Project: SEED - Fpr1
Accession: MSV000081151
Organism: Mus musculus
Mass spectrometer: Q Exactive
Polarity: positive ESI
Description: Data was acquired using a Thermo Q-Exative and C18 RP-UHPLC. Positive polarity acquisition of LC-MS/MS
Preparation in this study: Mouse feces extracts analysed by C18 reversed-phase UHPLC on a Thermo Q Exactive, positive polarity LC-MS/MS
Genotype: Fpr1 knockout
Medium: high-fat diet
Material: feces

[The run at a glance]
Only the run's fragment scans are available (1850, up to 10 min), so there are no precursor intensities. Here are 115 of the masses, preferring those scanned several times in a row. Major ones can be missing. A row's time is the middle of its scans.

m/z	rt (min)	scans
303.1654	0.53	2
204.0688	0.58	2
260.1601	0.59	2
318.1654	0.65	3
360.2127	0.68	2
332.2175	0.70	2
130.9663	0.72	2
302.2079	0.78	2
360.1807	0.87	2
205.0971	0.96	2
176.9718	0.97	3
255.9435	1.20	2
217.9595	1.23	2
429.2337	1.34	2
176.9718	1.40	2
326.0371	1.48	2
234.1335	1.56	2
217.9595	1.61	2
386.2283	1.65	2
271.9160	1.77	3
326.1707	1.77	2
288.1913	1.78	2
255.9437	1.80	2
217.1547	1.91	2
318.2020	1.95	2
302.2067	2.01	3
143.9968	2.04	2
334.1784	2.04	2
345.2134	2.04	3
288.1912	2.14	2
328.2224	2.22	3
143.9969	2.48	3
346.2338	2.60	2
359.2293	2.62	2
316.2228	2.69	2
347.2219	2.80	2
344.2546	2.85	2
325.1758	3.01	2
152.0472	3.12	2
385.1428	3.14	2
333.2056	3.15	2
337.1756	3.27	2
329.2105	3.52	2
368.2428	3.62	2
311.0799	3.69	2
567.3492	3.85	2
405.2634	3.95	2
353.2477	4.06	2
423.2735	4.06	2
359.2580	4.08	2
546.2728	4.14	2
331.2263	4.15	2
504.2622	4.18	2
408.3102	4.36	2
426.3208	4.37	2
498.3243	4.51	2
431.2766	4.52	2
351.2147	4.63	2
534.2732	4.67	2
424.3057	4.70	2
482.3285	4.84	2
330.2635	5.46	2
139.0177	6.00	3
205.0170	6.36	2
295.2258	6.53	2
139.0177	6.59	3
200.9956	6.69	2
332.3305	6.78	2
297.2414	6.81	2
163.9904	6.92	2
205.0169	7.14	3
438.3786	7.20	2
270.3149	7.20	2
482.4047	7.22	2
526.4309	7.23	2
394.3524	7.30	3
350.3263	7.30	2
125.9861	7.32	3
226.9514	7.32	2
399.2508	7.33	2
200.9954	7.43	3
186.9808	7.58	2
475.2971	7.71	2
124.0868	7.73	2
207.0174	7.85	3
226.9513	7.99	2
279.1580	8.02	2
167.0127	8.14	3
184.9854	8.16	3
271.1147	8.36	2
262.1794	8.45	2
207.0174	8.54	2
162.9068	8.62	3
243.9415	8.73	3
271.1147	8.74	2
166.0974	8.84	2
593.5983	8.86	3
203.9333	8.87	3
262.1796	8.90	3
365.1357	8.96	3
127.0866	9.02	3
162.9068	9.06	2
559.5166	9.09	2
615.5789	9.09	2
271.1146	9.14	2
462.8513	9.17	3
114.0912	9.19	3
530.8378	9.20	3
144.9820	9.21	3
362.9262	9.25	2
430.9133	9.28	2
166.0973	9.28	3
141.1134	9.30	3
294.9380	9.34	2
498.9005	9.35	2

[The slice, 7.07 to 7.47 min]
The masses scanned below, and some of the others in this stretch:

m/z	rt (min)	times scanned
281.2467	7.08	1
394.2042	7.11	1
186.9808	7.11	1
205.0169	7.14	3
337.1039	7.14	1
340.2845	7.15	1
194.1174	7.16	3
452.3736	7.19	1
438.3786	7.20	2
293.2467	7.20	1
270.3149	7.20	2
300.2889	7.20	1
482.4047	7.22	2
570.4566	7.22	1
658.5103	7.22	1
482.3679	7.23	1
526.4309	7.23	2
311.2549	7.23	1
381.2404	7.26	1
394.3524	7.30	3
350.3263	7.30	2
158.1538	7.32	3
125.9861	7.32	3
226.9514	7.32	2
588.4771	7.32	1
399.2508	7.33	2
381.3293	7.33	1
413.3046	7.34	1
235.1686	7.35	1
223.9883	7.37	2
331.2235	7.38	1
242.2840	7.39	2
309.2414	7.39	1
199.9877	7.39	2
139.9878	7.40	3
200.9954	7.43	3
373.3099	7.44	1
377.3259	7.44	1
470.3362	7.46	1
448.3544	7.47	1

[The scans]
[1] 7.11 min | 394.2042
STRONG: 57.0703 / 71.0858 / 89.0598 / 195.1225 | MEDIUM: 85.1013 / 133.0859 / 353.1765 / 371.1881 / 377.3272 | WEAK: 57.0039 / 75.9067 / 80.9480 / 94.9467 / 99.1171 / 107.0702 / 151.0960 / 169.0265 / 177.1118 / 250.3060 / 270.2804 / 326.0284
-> By mass alone: 107.0702 C4H11O3+, 99.1171 C7H15+, 89.0598 C4H9O2+, 85.1013 C6H13+, 71.0858 C5H11+, 57.0703 C4H9+. Often a marker: 89.0598 (polyethylene glycol unit); isomers are possible.

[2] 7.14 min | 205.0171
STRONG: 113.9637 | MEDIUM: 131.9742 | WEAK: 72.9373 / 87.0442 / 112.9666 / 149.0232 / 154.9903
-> Reads as inorganic or metal-containing ion.

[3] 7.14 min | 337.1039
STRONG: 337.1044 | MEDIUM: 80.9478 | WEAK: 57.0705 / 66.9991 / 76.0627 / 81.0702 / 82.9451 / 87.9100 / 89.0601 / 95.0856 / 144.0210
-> By mass alone: 95.0856 C7H11+, 89.0601 C4H9O2+, 81.0702 C6H9+, 57.0705 C4H9+. Often a marker: 89.0601 (polyethylene glycol unit); isomers are possible.

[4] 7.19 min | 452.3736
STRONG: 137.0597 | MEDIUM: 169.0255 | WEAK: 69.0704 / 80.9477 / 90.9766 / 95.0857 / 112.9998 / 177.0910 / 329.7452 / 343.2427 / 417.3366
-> Best ion formula, uncertain: C27H50NO4+.
Peak assignments:
  69.0704 C5H9+
  95.0857 C7H11+
  137.0597 C8H9O2+
  177.0910 C11H13O2+
  417.3366 C27H45O3+ (H2O + NH3 lost)

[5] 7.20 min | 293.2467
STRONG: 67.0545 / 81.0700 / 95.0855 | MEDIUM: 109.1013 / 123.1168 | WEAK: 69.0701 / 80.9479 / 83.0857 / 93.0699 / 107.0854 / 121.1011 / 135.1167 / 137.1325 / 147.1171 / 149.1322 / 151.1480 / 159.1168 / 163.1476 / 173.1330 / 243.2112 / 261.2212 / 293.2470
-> Tentatively the lipid FA 18:3 methyl ester (C19H32O2, [M+H]+).
Peak assignments:
  67.0545 C5H7+
  81.0700 C6H9+
  83.0857 C6H11+
  93.0699 C7H9+
  95.0855 C7H11+
  107.0854 C8H11+
  109.1013 C8H13+
  121.1011 C9H13+
  123.1168 C9H15+
  135.1167 C10H15+
  137.1325 C10H17+
  147.1171 C11H15+
  149.1322 C11H17+
  151.1480 C11H19+
  159.1168 C12H15+
  163.1476 C12H19+
  243.2112 C18H27+
  261.2212 C18H29O+ (CH4O lost)
  293.2470 precursor

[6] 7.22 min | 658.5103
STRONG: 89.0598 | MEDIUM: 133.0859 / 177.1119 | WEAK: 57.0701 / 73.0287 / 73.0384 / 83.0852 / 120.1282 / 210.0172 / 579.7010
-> Likely formula C33H68O11 ([M+NH4]+, ion C33H72NO11+). Class: Organooxygen compounds.
Candidates for C33H68O11 [M+NH4]+, with the chance of each:
  C13-Alcohol-10-ethoxylate, CCCCCCCCCCCCCOCCOCCOCCOCCOCCOCCOCCOCCOCCOCCO: 0.23
  CCCCCCCCCCCC(C)OCCOCCOCCOCCOCCOCCOCCOCCOCCOCCO: 0.20
  CC(C)CCCCCCCCCCOCCOCCOCCOCCOCCOCCOCCOCCOCCOCCO: 0.05
  not listed: 0.52
Peak assignments:
  57.0701 C4H9+
  73.0287 C3H5O2+
  83.0852 C6H11+
  89.0598 C4H9O2+
  133.0859 C6H13O3+
  177.1119 C8H17O4+

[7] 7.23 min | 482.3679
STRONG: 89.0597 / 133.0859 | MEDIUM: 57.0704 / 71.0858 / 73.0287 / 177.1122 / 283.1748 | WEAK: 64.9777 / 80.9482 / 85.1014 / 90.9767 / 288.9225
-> Likely formula C24H48O8 ([M+NH4]+, ion C24H52NO8+).
Candidates for C24H48O8 [M+NH4]+, with the chance of each:
  CCCCCCCCCCCOCCOCCOCCOCCOCCOCCOC=O (in silico): 0.06
  CCCCCCCCCCCC(=O)OCCOCCOCCOCCOCCOCCO: 0.04
  not listed: 0.90
Peak assignments:
  57.0704 C4H9+
  71.0858 C5H11+
  73.0287 C3H5O2+
  85.1014 C6H13+
  89.0597 C4H9O2+
  133.0859 C6H13O3+
  177.1122 C8H17O4+
  283.1748 C12H27O7+

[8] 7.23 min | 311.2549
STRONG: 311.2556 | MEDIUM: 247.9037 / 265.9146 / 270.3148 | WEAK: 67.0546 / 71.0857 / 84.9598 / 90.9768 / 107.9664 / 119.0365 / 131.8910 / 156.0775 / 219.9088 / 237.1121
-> By mass alone: 71.0857 C5H11+, 67.0546 C5H7+.

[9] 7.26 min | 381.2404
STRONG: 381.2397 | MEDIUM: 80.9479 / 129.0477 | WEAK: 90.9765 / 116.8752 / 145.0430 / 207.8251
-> Best ion formula, uncertain: C18H38O6P+. Another ion of the same compound would help confirm this.

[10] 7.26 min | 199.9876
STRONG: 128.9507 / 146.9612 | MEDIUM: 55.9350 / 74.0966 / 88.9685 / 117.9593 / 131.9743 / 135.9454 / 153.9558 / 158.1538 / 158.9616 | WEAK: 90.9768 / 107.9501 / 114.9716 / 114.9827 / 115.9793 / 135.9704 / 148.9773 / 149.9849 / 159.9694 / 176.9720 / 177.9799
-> Reads as inorganic or metal-containing ion.

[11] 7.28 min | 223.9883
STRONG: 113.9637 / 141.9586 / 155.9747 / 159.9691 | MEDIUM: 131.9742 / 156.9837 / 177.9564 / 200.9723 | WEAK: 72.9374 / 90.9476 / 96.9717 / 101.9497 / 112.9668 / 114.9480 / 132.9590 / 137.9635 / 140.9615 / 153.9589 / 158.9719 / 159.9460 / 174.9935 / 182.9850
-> Reads as inorganic or metal-containing ion.

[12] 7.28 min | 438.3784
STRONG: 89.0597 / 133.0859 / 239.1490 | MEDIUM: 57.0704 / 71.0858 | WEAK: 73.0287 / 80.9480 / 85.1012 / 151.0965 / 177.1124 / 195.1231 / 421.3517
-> Likely formula C23H48O6 ([M+NH4]+, ion C23H52NO6+).
Candidates for C23H48O6 [M+NH4]+, with the chance of each:
  2-[2-[2-[2-(2-tridecoxyethoxy)ethoxy]ethoxy]ethoxy]ethanol, CCCCCCCCCCCCCOCCOCCOCCOCCOCCO: 0.13
  CCCCCCCCCCCC(C)OCCOCCOCCOCCOCCO (in silico): 0.08
  CCCCCCCC(CCCCC)OCCOCCOCCOCCOCCO: 0.03
  not listed: 0.76
Peak assignments:
  57.0704 C4H9+
  71.0858 C5H11+
  73.0287 C3H5O2+
  85.1012 C6H13+
  151.0965 C6H15O4+
  239.1490 C10H23O6+
  421.3517 C23H49O6+ (NH3 lost)

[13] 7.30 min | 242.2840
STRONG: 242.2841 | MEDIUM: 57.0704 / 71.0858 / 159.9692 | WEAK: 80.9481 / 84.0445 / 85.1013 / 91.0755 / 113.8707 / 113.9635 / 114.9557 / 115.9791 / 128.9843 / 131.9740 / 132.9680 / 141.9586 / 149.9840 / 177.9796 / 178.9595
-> Ion formula C16H36N+; adduct and structure open. This scan alone may not settle the call.
Peak assignments:
  57.0704 C4H9+
  71.0858 C5H11+
  85.1013 C6H13+
  242.2841 precursor

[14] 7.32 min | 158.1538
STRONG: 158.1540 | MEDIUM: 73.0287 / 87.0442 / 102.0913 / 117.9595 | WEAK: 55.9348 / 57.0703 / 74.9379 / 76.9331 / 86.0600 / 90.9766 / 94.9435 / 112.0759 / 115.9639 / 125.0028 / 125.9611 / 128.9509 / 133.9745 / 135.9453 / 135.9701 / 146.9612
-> Best ion formula, uncertain: C9H20NO+.

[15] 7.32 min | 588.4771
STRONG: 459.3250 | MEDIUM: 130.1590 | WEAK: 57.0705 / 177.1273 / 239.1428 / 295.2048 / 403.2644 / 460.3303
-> Tentative formulas, best first: C40H62NO2+ 0.88. Under C40H62NO2+: peaks explained: 459.3250 C32H43O2+, 403.2644 C28H35O2+, 295.2048 C21H27O+, 177.1273 C12H17O+, 130.1590 C8H20N+, 57.0705 C4H9+.

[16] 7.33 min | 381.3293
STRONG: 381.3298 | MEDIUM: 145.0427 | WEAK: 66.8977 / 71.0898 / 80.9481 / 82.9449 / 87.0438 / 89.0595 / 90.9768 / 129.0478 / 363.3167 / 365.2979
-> By mass alone: 89.0595 C4H9O2+, 87.0438 C4H7O2+.

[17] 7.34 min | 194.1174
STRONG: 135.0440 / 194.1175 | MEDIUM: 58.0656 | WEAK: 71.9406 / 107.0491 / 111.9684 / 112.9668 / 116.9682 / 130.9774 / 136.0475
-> Tentatively (4-carboxyphenyl)methyl-trimethylazanium, C[N+](C)(C)Cc1ccc(C(=O)O)cc1 (C11H16NO2, [M]+).
Candidates for C11H16NO2 [M]+, with the chance of each:
  (4-carboxyphenyl)methyl-trimethylazanium, C[N+](C)(C)Cc1ccc(C(=O)O)cc1: 0.57
  (3-carboxyphenyl)methyl-trimethylazanium, C[N+](C)(C)Cc1cccc(C(=O)O)c1: 0.06
  not listed: 0.37
Peak assignments:
  58.0656 C3H8N+
  107.0491 C7H7O+ (C4H9NO lost)
  135.0440 C8H7O2+ (C3H9N lost)
  194.1175 precursor

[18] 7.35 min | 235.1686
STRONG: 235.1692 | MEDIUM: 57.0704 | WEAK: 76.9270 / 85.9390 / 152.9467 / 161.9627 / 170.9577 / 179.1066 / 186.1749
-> Likely formula C15H22O2 ([M+H]+, ion C15H23O2+). This scan alone may not settle the call.
Candidates for C15H22O2 [M+H]+, with the chance of each:
  3,5-Ditert-butyl-4-hydroxybenzaldehyde, CC(C)(C)c1cc(C=O)cc(C(C)(C)C)c1O: 0.31
  3,5-Di-tert-butylsalicylaldehyde, CC(C)(C)c1cc(C=O)c(O)c(C(C)(C)C)c1: 0.05
  not listed: 0.64
Peak assignments:
  57.0704 C4H9+
  179.1066 C11H15O2+ (C4H8 lost)
  235.1692 precursor

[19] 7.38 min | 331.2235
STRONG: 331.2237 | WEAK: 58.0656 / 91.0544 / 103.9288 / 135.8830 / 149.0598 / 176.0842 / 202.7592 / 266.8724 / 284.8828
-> By mass alone: 91.0544 C7H7+, 58.0656 C3H8N+. Often a marker: 91.0544 (benzyl or tropylium); isomers are possible.

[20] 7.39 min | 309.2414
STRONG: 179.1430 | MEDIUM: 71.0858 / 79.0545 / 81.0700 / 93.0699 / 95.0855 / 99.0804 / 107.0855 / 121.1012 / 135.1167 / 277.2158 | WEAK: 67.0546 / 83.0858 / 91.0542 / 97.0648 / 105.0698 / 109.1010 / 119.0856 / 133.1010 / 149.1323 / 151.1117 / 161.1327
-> Tentatively the lipid FA 18:3;O methyl ester (C19H32O3, [M+H]+).
Peak assignments:
  67.0546 C5H7+
  71.0858 C5H11+
  79.0545 C6H7+
  81.0700 C6H9+
  83.0858 C6H11+
  91.0542 C7H7+
  93.0699 C7H9+
  95.0855 C7H11+
  97.0648 C6H9O+
  99.0804 C6H11O+
  105.0698 C8H9+
  107.0855 C8H11+
  109.1010 C8H13+
  119.0856 C9H11+
  121.1012 C9H13+
  133.1010 C10H13+
  135.1167 C10H15+
  149.1323 C11H17+
  151.1117 C10H15O+
  161.1327 C12H17+
  179.1430 C12H19O+
  277.2158 C18H29O2+ (CH4O lost)

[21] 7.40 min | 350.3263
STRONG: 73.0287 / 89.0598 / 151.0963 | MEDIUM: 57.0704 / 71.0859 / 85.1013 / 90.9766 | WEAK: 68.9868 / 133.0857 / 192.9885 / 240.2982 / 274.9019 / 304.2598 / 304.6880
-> Tentatively 2-[2-(2-tridecoxyethoxy)ethoxy]ethanol, CCCCCCCCCCCCCOCCOCCOCCO or a related isomer (C19H40O4, [M+NH4]+).
Peak assignments:
  57.0704 C4H9+
  71.0859 C5H11+
  73.0287 C3H5O2+
  85.1013 C6H13+
  151.0963 C6H15O4+

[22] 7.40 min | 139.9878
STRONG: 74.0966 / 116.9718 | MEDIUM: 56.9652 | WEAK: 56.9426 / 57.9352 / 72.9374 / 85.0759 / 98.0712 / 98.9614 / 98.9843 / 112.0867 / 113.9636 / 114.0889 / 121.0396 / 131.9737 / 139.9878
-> Reads as inorganic or metal-containing ion.

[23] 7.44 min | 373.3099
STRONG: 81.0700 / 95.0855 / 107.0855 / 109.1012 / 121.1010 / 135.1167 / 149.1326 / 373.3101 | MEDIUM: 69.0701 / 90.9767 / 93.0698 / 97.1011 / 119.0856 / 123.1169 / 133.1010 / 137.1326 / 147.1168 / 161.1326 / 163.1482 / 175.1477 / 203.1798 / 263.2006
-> Ion formula C25H41O2+; adduct and structure open.
Peak assignments:
  69.0701 C5H9+
  81.0700 C6H9+
  93.0698 C7H9+
  95.0855 C7H11+
  97.1011 C7H13+
  107.0855 C8H11+
  109.1012 C8H13+
  119.0856 C9H11+
  121.1010 C9H13+
  123.1169 C9H15+
  133.1010 C10H13+
  135.1167 C10H15+
  137.1326 C10H17+
  147.1168 C11H15+
  149.1326 C11H17+
  161.1326 C12H17+
  163.1482 C12H19+
  175.1477 C13H19+
  203.1798 C15H23+
  263.2006 C17H27O2+
  373.3101 precursor

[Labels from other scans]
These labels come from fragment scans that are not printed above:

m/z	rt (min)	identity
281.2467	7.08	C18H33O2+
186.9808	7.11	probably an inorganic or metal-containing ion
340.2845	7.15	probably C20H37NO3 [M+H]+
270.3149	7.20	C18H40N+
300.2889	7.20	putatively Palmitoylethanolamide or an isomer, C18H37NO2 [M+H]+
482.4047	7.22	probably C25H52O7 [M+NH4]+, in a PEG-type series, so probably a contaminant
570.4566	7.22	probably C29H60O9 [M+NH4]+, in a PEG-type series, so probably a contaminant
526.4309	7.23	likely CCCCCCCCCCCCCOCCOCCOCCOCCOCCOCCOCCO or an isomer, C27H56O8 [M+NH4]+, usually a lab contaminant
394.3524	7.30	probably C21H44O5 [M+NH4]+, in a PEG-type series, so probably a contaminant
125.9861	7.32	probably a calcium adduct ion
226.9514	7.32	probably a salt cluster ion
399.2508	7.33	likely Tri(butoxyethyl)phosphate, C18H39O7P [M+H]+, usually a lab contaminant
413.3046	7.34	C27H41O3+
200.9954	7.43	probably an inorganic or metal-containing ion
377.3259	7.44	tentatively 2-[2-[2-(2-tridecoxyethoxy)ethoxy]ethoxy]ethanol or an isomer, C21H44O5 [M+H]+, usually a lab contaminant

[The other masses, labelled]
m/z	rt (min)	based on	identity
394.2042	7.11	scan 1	not assigned
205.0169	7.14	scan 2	probably an inorganic or metal-containing ion
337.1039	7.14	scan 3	not assigned
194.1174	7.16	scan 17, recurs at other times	tentatively (4-carboxyphenyl)methyl-trimethylazanium, C11H16NO2 [M]+, usually a lab contaminant (perhaps background, or a peak's tail)
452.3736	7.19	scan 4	tentatively C27H50NO4+
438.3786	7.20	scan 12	probably C23H48O6 [M+NH4]+, in a PEG-type series, so probably a contaminant
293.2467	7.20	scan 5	tentatively FA 18:3 methyl ester, C19H32O2 [M+H]+
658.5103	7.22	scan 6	probably C33H68O11 [M+NH4]+
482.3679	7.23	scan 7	probably C24H48O8 [M+NH4]+
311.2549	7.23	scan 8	not assigned
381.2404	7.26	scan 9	tentatively C18H38O6P+
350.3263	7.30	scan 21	tentatively 2-[2-(2-tridecoxyethoxy)ethoxy]ethanol or an isomer, C19H40O4 [M+NH4]+, usually a lab contaminant
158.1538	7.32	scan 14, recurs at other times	tentatively C9H20NO+ (perhaps background, or a peak's tail)
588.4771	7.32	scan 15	not assigned
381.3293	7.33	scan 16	not assigned
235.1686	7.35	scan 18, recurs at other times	probably C15H22O2 [M+H]+ (perhaps background, or a peak's tail)
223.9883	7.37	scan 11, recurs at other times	probably an inorganic or metal-containing ion (perhaps background, or a peak's tail)
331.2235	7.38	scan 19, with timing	probably [M+Na]+ of the molecule that gives 309.2414 (tentatively FA 18:3;O methyl ester)
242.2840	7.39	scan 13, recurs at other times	probably C16H36N+ (perhaps background, or a peak's tail)
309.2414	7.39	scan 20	tentatively FA 18:3;O methyl ester, C19H32O3 [M+H]+
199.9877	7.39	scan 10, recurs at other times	probably an inorganic or metal-containing ion (perhaps background, or a peak's tail)
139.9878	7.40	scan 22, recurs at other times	probably an inorganic or metal-containing ion (perhaps background, or a peak's tail)
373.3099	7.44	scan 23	C25H41O2+
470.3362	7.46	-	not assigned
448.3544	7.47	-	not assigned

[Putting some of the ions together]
- At 7.39 min, 2 masses probably come from one molecule, tentatively FA 18:3;O methyl ester (C19H32O3): 309.2414 [M+H]+ and 331.2235 [M+Na]+.